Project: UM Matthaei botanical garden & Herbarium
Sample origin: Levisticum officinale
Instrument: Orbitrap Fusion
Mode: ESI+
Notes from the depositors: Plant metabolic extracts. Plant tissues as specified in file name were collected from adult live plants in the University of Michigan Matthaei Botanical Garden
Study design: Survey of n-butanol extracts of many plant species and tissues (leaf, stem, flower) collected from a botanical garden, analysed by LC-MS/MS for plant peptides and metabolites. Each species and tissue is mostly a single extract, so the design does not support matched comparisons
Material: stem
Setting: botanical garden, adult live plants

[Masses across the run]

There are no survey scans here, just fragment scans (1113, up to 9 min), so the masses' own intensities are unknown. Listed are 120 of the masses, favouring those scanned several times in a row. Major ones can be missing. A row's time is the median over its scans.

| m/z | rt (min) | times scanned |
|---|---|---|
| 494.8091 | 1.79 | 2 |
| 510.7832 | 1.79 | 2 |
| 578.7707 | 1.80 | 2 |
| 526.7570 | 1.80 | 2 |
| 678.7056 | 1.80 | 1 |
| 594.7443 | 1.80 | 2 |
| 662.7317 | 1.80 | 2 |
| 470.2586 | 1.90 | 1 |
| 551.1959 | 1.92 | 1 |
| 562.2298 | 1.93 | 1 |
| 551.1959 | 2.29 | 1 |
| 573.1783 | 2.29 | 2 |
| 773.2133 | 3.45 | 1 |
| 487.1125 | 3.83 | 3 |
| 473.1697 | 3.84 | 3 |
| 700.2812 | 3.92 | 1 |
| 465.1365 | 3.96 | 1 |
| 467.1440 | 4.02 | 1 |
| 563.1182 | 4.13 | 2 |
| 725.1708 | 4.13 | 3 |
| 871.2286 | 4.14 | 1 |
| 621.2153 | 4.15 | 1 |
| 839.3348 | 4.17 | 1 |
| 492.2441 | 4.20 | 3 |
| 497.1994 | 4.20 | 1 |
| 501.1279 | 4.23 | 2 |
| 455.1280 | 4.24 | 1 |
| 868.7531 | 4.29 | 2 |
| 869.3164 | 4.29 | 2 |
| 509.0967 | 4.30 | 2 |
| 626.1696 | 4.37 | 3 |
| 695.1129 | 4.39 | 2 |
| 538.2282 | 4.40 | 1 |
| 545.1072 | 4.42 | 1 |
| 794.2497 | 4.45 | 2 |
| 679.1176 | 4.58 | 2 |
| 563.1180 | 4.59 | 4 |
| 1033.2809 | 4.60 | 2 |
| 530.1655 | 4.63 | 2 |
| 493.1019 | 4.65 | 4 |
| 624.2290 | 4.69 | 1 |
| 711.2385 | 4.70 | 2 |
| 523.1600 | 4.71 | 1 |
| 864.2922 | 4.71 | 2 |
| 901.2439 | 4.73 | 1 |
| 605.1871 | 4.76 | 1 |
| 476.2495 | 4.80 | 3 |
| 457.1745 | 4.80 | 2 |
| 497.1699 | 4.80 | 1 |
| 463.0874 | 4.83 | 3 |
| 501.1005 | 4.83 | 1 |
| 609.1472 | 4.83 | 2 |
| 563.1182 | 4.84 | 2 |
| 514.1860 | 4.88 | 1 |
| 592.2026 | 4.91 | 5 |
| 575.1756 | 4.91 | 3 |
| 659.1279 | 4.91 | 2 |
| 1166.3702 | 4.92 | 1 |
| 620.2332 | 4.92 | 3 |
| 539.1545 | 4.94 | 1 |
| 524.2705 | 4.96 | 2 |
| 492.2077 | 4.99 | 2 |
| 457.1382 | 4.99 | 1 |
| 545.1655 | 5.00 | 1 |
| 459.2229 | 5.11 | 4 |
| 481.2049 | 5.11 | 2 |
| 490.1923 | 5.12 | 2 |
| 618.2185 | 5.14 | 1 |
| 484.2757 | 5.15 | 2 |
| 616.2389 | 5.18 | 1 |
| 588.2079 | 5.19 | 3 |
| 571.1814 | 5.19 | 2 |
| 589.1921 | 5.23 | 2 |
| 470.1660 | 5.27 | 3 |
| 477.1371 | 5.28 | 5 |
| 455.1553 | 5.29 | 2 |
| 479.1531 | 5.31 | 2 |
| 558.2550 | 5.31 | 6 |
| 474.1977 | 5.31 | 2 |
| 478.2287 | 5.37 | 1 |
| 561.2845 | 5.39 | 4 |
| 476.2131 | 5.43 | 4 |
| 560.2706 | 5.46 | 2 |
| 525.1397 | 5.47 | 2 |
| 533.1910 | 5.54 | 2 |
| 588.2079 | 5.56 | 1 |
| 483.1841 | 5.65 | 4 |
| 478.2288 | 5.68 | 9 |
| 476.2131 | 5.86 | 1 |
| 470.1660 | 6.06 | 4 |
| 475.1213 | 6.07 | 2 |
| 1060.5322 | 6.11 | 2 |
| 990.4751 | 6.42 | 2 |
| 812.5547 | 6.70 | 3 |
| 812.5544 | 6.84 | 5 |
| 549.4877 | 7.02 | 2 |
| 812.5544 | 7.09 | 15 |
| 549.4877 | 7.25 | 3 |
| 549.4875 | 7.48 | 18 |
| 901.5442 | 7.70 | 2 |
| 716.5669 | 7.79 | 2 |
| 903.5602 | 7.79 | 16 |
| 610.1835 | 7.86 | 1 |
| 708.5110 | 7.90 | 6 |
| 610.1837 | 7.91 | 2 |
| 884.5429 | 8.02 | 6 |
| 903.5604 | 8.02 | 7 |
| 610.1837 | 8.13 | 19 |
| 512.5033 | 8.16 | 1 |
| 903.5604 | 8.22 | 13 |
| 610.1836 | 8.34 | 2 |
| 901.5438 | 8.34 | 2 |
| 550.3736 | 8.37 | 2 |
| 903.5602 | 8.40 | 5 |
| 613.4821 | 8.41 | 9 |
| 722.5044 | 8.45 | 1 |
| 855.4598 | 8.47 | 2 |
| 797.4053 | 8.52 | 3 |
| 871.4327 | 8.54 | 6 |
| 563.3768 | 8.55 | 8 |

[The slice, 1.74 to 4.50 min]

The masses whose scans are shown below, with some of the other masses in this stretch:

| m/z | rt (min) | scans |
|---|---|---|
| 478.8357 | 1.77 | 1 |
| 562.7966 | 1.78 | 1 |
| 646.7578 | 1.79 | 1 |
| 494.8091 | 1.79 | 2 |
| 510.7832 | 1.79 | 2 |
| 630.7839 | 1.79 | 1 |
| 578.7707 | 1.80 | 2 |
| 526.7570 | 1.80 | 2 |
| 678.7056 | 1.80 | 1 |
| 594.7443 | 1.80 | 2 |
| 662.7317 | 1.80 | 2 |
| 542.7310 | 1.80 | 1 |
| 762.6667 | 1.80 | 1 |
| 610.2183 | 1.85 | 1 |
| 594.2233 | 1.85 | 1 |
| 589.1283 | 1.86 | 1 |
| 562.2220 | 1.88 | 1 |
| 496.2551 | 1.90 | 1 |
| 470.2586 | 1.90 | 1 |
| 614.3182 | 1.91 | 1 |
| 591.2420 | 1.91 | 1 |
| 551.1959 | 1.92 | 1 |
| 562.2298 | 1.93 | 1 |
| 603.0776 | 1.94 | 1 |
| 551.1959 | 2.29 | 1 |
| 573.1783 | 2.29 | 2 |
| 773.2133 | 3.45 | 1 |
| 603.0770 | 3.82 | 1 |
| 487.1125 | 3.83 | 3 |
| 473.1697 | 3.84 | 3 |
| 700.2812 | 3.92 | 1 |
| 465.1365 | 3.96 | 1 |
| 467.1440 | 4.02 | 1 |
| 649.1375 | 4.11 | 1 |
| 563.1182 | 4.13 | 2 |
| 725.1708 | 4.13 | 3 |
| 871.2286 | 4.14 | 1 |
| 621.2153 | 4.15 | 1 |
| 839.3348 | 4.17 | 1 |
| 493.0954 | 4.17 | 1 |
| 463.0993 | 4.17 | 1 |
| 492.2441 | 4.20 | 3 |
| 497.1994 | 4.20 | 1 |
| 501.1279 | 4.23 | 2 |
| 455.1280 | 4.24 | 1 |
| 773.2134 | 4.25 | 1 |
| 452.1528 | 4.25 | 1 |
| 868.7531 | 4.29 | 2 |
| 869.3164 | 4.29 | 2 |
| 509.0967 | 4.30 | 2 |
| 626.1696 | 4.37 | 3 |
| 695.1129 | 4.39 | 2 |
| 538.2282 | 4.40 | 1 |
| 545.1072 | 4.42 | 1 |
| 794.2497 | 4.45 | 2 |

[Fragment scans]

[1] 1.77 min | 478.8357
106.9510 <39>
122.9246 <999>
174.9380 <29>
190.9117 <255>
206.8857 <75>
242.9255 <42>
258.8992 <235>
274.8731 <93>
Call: Reads as inorganic or metal-containing ion.

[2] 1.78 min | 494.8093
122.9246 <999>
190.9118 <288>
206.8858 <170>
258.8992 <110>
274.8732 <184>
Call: Reads as inorganic or metal-containing ion.

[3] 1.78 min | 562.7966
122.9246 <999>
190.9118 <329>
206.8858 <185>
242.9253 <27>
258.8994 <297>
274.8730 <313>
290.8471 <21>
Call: Reads as inorganic or metal-containing ion.

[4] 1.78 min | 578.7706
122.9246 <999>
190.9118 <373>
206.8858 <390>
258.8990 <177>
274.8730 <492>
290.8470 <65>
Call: Reads as inorganic or metal-containing ion.

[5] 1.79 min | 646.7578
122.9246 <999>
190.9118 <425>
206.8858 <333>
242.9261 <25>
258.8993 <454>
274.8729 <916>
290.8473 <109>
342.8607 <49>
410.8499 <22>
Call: Reads as inorganic or metal-containing ion.

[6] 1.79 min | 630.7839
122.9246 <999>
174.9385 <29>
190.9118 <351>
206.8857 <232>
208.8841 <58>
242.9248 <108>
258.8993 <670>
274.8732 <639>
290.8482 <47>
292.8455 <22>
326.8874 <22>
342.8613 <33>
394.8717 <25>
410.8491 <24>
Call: Reads as inorganic or metal-containing ion.

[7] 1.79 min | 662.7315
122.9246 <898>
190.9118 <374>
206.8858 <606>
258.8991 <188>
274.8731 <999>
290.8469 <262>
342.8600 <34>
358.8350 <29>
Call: Reads as inorganic or metal-containing ion.

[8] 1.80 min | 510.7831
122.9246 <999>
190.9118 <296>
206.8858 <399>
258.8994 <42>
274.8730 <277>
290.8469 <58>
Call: Reads as inorganic or metal-containing ion.

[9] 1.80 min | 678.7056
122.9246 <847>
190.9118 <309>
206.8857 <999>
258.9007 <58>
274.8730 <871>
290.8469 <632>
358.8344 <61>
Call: Reads as inorganic or metal-containing ion.

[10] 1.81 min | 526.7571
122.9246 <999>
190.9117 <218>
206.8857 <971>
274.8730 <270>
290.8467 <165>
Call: Reads as inorganic or metal-containing ion.

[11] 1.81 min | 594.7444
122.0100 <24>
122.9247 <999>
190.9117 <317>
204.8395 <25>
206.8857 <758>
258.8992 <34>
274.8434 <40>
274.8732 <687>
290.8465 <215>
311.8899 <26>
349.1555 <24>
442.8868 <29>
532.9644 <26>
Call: Reads as inorganic or metal-containing ion.

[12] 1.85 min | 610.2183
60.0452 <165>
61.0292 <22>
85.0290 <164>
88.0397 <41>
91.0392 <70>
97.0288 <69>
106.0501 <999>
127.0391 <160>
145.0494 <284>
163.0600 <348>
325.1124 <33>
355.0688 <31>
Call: Small ions: 127.0391 C6H7O3+, 106.0501 C3H8NO3+, 97.0288 C5H5O2+, 91.0392 C3H7O3+, 85.0290 C4H5O2+, 60.0452 C2H6NO+.

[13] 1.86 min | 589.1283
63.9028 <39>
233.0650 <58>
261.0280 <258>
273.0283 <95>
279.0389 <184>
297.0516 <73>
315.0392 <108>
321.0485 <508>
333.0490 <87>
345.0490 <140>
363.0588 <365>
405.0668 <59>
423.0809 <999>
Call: Ranked ion formulas (unconfirmed): C19H30N2O17P+ 0.09.

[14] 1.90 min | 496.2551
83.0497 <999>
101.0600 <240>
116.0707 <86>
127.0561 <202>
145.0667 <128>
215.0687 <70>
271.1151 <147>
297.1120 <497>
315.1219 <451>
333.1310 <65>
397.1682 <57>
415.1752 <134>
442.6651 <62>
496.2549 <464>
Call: Small ions: 116.0707 C5H10NO2+, 101.0600 C5H9O2+, 83.0497 C5H7O+.

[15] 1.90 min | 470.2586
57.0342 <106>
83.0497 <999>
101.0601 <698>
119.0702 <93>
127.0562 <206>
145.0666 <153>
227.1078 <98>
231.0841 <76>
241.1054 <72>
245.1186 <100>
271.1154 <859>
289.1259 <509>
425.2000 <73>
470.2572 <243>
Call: Small ions: 119.0702 C5H11O3+, 101.0601 C5H9O2+, 83.0497 C5H7O+, 57.0342 C3H5O+.

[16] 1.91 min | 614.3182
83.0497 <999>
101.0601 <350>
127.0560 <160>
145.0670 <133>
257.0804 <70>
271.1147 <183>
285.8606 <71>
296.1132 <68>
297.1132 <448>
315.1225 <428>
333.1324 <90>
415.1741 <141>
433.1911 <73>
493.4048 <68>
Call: Small ions: 101.0601 C5H9O2+, 83.0497 C5H7O+.

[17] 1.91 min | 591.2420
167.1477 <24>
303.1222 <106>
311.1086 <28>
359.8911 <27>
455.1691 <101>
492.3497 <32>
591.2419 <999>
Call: Best ion formula, uncertain: C28H40NaO12+.
Peak formulas, by exact mass: 591.2419 C28H40NaO12+ precursor; 311.1086 C22H15O2+

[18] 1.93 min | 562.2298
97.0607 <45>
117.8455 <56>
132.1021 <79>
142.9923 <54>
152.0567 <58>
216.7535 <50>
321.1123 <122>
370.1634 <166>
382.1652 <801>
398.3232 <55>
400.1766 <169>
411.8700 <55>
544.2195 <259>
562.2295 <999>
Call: C28H36NO11+; most likely C28H35NO11 as [M+H]+. No structure assigned.
Peak formulas, by exact mass: 562.2295 C28H36NO11+ precursor; 544.2195 C28H34NO10+ (loss of H2O); 400.1766 C22H26NO6+; 382.1652 C22H24NO5+; 321.1123 C20H17O4+; 132.1021 C6H14NO2+

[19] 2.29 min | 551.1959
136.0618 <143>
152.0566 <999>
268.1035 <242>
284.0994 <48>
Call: Best ion formula, uncertain: C22H32N4NaO11+. This ion alone may not settle the call.
Peak formulas, by exact mass: 268.1035 C9H18NO8+

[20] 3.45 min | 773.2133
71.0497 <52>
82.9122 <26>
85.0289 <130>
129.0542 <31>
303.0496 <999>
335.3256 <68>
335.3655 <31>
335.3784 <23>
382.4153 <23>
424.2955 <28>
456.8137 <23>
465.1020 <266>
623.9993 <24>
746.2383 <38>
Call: C33H41O21+; most likely C33H40O21 as [M+H]+. No structure assigned. Likely class: Flavonoids.
Peak formulas, by exact mass: 465.1020 C21H21O12+; 303.0496 C15H11O7+; 85.0289 C4H5O2+; 71.0497 C4H7O+
Chance of each structure for C33H40O21 [M+H]+: 0.08 CC1OC(OC2C(Oc3c(-c4ccc(O)c(O)c4)oc4cc(OC5OC(CO)C(O)C(O)C5O)cc(O)c4c3=O)OC(CO)C(O)C2O)C(O)C(O)C1O; 0.04 CC1OC(OCC2OC(Oc3c(-c4ccc(O)cc4)oc4cc(O)c(OC5OC(CO)C(O)C(O)C5O)c(O)c4c3=O)C(O)C(O)C2O)C(O)C(O)C1O; 0.03 CC1OC(OCC2OC(Oc3cc(O)c4c(=O)c(OC5OC(CO)C(O)C(O)C5O)c(-c5ccc(O)c(O)c5)oc4c3)C(O)C(O)C2O)C(O)C(O)C1O; 0.85 other

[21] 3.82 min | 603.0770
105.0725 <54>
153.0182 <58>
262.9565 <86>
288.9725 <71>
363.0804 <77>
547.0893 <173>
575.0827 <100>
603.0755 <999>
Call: Best ion formula, uncertain: C30H19O14+. A better scan would help confirm this.
Peak formulas, by exact mass: 603.0755 C30H19O14+ precursor; 575.0827 C29H19O13+ (loss of CO); 547.0893 C28H19O12+ (loss of C2O2); 153.0182 C7H5O4+
Chance of each structure for C30H18O14 [M+H]+: 0.12 O=C1c2c(O)cc(O)cc2OC2(c3ccc(O)c(O)c3)Oc3cc(-c4oc5cc(O)cc(O)c5c(=O)c4O)ccc3OC12O; 0.08 O=C1c2c(O)cc(O)cc2OC2(c3ccc(O)c(O)c3)Oc3ccc(-c4oc5cc(O)cc(O)c5c(=O)c4O)cc3OC12O; 0.06 O=C1C(=O)C(c2ccc3c(c2)OC2(O)C(=O)c4c(O)cc(O)cc4OC2(c2ccc(O)c(O)c2)O3)Oc2cc(O)cc(O)c21; 0.03 O=C1c2c(O)cc(O)cc2OC2(c3ccc(O)c(O)c3)OC12c1c(O)cc(O)c2c(=O)c(O)c(-c3ccc(O)c(O)c3)oc12; 0.71 other

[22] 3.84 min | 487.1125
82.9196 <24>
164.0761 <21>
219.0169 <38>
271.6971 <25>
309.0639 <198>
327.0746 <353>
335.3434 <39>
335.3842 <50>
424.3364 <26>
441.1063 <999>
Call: Reads as metal adduct ion.

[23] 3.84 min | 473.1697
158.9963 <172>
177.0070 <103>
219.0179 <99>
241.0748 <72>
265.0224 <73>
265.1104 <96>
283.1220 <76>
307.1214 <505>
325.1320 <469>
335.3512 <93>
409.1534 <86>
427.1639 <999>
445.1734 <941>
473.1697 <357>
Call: Reads as metal adduct ion.

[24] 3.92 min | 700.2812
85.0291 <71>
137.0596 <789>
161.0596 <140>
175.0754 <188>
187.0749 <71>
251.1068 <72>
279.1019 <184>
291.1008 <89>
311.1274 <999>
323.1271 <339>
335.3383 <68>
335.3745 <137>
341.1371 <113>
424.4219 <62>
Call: Tentatively COc1cc(C2Oc3c(OC)cc(C=CCOC4OC(CO)C(O)C(O)C4O)cc3C2CO)ccc1OC1OC(CO)C(O)C(O)C1O or a related isomer (C32H42O16, [M+NH4]+). Likely class: 2-arylbenzofuran flavonoids.
Peak formulas, by exact mass: 341.1371 C20H21O5+; 323.1271 C20H19O4+; 311.1274 C19H19O4+; 291.1008 C19H15O3+; 279.1019 C18H15O3+; 251.1068 C17H15O2+; 187.0749 C12H11O2+; 175.0754 C11H11O2+; 161.0596 C10H9O2+; 137.0596 C8H9O2+; 85.0291 C4H5O2+

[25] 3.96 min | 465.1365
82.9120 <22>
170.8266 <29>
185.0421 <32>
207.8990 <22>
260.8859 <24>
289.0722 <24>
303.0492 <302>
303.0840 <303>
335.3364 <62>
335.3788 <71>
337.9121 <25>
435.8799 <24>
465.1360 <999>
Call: Best ion formula, uncertain: C20H26NaO11+.
Peak formulas, by exact mass: 465.1360 C20H26NaO11+ precursor; 303.0840 C14H16NaO6+; 303.0492 C13H12NaO7+; 289.0722 C15H13O6+; 185.0421 C6H10NaO5+
Chance of each structure for C20H26O11 [M+Na]+: 0.11 COc1cc(C2OCC3C(=O)OCC32)cc(OC)c1OC1OC(CO)C(O)C(O)C1O; 0.89 other

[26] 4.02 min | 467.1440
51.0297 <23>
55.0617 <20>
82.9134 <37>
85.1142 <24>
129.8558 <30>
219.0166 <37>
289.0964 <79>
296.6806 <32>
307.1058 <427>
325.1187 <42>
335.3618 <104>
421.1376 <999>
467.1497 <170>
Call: Reads as metal adduct ion.

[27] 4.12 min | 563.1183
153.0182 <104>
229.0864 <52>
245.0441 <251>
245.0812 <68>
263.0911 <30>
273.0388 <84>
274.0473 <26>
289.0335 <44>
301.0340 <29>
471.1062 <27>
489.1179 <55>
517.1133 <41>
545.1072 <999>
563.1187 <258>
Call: C29H23O12+; most likely C29H22O12 as [M+H]+. No structure assigned.
Peak formulas, by exact mass: 563.1187 C29H23O12+ precursor; 545.1072 C29H21O11+ (loss of H2O); 517.1133 C28H21O10+ (loss of CH2O2); 489.1179 C27H21O9+ (loss of C2H2O3); 289.0335 C14H9O7+; 273.0388 C14H9O6+; 245.0812 C14H13O4+; 245.0441 C13H9O5+; 229.0864 C14H13O3+; 153.0182 C7H5O4+

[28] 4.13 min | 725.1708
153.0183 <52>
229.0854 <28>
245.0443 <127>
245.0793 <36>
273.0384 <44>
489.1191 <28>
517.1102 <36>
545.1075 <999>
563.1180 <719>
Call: C35H33O17+; most likely C35H32O17 as [M+H]+. No structure assigned.
Peak formulas, by exact mass: 563.1180 C29H23O12+; 545.1075 C29H21O11+; 273.0384 C14H9O6+; 245.0443 C13H9O5+; 153.0183 C7H5O4+

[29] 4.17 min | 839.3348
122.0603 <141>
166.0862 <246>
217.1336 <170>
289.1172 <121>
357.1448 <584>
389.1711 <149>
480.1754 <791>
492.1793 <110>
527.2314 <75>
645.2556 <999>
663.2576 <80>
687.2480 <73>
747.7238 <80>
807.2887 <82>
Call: C41H51N4O15+; most likely C41H50N4O15 as [M+H]+. No structure assigned.
Peak formulas, by exact mass: 687.2480 C32H39N4O13+; 480.1754 C25H26N3O7+; 389.1711 C20H25N2O6+; 357.1448 C19H21N2O5+; 289.1172 C15H17N2O4+; 217.1336 C13H17N2O+; 166.0862 C9H12NO2+; 122.0603 C7H8NO+
Chance of each structure for C41H50N4O15 [M+H]+: 0.11 Ep-PxB-2, COC(=O)C1C(=O)c2c([nH]c(Cc3[nH]c(C=O)c(C)c3CCOC3OC(CO)C(O)C(O)C3O)c2C)C1c1[nH]c(C=C2NC(=O)C(C(O)CO)=C2C)c(C)c1CCC(=O)O; 0.89 other

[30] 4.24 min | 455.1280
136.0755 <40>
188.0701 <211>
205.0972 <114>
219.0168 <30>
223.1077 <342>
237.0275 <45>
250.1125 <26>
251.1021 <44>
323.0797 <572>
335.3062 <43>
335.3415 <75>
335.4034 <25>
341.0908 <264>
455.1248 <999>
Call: Ranked ion formulas (unconfirmed): C23H23N2O6S+ 0.10.

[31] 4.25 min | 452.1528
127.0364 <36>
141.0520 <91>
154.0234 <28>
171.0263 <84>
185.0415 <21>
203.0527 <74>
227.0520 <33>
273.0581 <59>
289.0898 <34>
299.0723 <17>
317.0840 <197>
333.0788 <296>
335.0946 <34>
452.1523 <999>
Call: C19H27NNaO10+; most likely C19H27NO10 as [M+Na]+. No structure assigned.
Peak formulas, by exact mass: 452.1523 C19H27NNaO10+ precursor; 335.0946 C11H20NaO10+; 333.0788 C11H18NaO10+; 317.0840 C11H18NaO9+; 289.0898 C10H18NaO8+; 273.0581 C9H14NaO8+; 227.0520 C8H12NaO6+; 203.0527 C6H12NaO6+; 185.0415 C6H10NaO5+; 171.0263 C5H8NaO5+; 141.0520 C5H10NaO3+; 127.0364 C4H8NaO3+

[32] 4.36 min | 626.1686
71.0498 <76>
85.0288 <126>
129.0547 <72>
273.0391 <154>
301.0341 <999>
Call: C27H32NO16+; most likely C27H28O16 as [M+NH4]+. No structure assigned.
Peak formulas, by exact mass: 301.0341 C15H9O7+; 273.0391 C14H9O6+; 129.0547 C6H9O3+; 85.0288 C4H5O2+; 71.0498 C4H7O+

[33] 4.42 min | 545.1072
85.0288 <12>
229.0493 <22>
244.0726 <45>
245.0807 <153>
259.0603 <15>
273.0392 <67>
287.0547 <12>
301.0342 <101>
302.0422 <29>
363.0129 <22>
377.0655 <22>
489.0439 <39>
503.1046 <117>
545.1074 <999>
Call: Composition C29H21O11+; not identified further. This ion alone may not settle the call.
Peak formulas, by exact mass: 545.1074 C29H21O11+ precursor; 489.0439 C25H13O11+ (loss of C4H8); 377.0655 C21H13O7+; 302.0422 C15H10O7+•; 301.0342 C15H9O7+; 287.0547 C15H11O6+; 273.0392 C14H9O6+; 259.0603 C14H11O5+; 245.0807 C14H13O4+; 244.0726 C14H12O4+•; 229.0493 C13H9O4+; 85.0288 C4H5O2+

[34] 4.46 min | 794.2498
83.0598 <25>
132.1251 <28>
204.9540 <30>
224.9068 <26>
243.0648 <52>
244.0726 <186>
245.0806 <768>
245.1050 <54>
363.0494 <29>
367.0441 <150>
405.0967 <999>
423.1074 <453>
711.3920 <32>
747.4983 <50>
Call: Best ion formula, uncertain: C36H44NO19+. This ion alone may not settle the call.
Peak formulas, by exact mass: 423.1074 C23H19O8+; 405.0967 C23H17O7+; 367.0441 C19H11O8+; 245.0806 C14H13O4+; 244.0726 C14H12O4+•; 243.0648 C14H11O4+

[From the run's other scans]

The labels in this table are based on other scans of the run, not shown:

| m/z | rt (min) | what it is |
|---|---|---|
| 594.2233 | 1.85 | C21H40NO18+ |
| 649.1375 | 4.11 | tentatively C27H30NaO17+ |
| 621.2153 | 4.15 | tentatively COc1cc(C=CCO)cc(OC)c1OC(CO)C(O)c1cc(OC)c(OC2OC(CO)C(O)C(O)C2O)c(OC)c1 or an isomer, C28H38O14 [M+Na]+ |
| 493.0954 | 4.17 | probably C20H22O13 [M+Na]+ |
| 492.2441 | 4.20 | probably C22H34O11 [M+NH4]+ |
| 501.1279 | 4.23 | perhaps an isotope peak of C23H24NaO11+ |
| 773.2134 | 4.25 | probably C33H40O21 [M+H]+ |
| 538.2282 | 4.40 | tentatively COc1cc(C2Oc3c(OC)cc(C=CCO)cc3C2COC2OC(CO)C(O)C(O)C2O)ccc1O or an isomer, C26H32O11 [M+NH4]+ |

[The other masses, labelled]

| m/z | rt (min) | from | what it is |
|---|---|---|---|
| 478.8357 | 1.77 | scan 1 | probably an inorganic or metal-containing ion |
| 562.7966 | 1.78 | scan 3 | probably an inorganic or metal-containing ion |
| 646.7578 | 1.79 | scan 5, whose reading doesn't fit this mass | not assigned |
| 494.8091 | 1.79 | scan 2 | probably an inorganic or metal-containing ion |
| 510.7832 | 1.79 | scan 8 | probably an inorganic or metal-containing ion |
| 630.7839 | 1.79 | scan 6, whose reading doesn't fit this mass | not assigned |
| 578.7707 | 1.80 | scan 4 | probably an inorganic or metal-containing ion |
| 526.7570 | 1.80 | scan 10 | probably an inorganic or metal-containing ion |
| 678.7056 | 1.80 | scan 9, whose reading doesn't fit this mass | not assigned |
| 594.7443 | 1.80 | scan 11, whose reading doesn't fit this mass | not assigned |
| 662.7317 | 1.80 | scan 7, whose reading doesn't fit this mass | not assigned |
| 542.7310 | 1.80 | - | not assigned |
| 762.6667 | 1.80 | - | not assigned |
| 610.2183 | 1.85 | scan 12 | not assigned |
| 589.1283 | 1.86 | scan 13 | not assigned |
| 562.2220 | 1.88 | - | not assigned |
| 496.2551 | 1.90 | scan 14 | not assigned |
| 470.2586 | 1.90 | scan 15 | not assigned |
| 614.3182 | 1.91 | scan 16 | not assigned |
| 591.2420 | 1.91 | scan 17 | tentatively C28H40NaO12+ |
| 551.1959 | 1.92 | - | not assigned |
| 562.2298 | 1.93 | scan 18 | probably C28H35NO11 [M+H]+ |
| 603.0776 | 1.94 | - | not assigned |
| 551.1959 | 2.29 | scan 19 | tentatively C22H32N4NaO11+ |
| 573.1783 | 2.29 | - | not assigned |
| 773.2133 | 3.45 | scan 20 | probably C33H40O21 [M+H]+ |
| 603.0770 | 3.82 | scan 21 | tentatively C30H19O14+ |
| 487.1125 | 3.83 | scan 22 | probably a metal adduct ion |
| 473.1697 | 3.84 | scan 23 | probably a metal adduct ion |
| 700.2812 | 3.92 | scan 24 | tentatively COc1cc(C2Oc3c(OC)cc(C=CCOC4OC(CO)C(O)C(O)C4O)cc3C2CO)ccc1OC1OC(CO)C(O)C(O)C1O or an isomer, C32H42O16 [M+NH4]+ |
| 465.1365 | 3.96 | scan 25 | tentatively C20H26NaO11+ |
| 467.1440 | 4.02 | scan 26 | probably a metal adduct ion |
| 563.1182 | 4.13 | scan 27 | probably C29H22O12 [M+H]+ |
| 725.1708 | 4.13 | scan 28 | probably C35H32O17 [M+H]+ |
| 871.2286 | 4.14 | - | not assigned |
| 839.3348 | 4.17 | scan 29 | probably C41H50N4O15 [M+H]+ |
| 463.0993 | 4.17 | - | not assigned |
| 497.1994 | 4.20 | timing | probably [M+Na]+ of the molecule that gives 492.2441 (C22H34O11) |
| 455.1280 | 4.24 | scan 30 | not assigned |
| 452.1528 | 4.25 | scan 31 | probably C19H27NO10 [M+Na]+ |
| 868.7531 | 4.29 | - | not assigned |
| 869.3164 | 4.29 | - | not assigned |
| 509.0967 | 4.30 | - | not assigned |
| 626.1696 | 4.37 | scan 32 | probably C27H28O16 [M+NH4]+ |
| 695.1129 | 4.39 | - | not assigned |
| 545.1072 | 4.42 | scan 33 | probably C29H21O11+ |
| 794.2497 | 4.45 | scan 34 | tentatively C36H44NO19+ |

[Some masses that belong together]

- At 4.20 min, 2 masses probably come from one molecule, C22H34O11: 492.2441 [M+NH4]+ and 497.1994 [M+Na]+.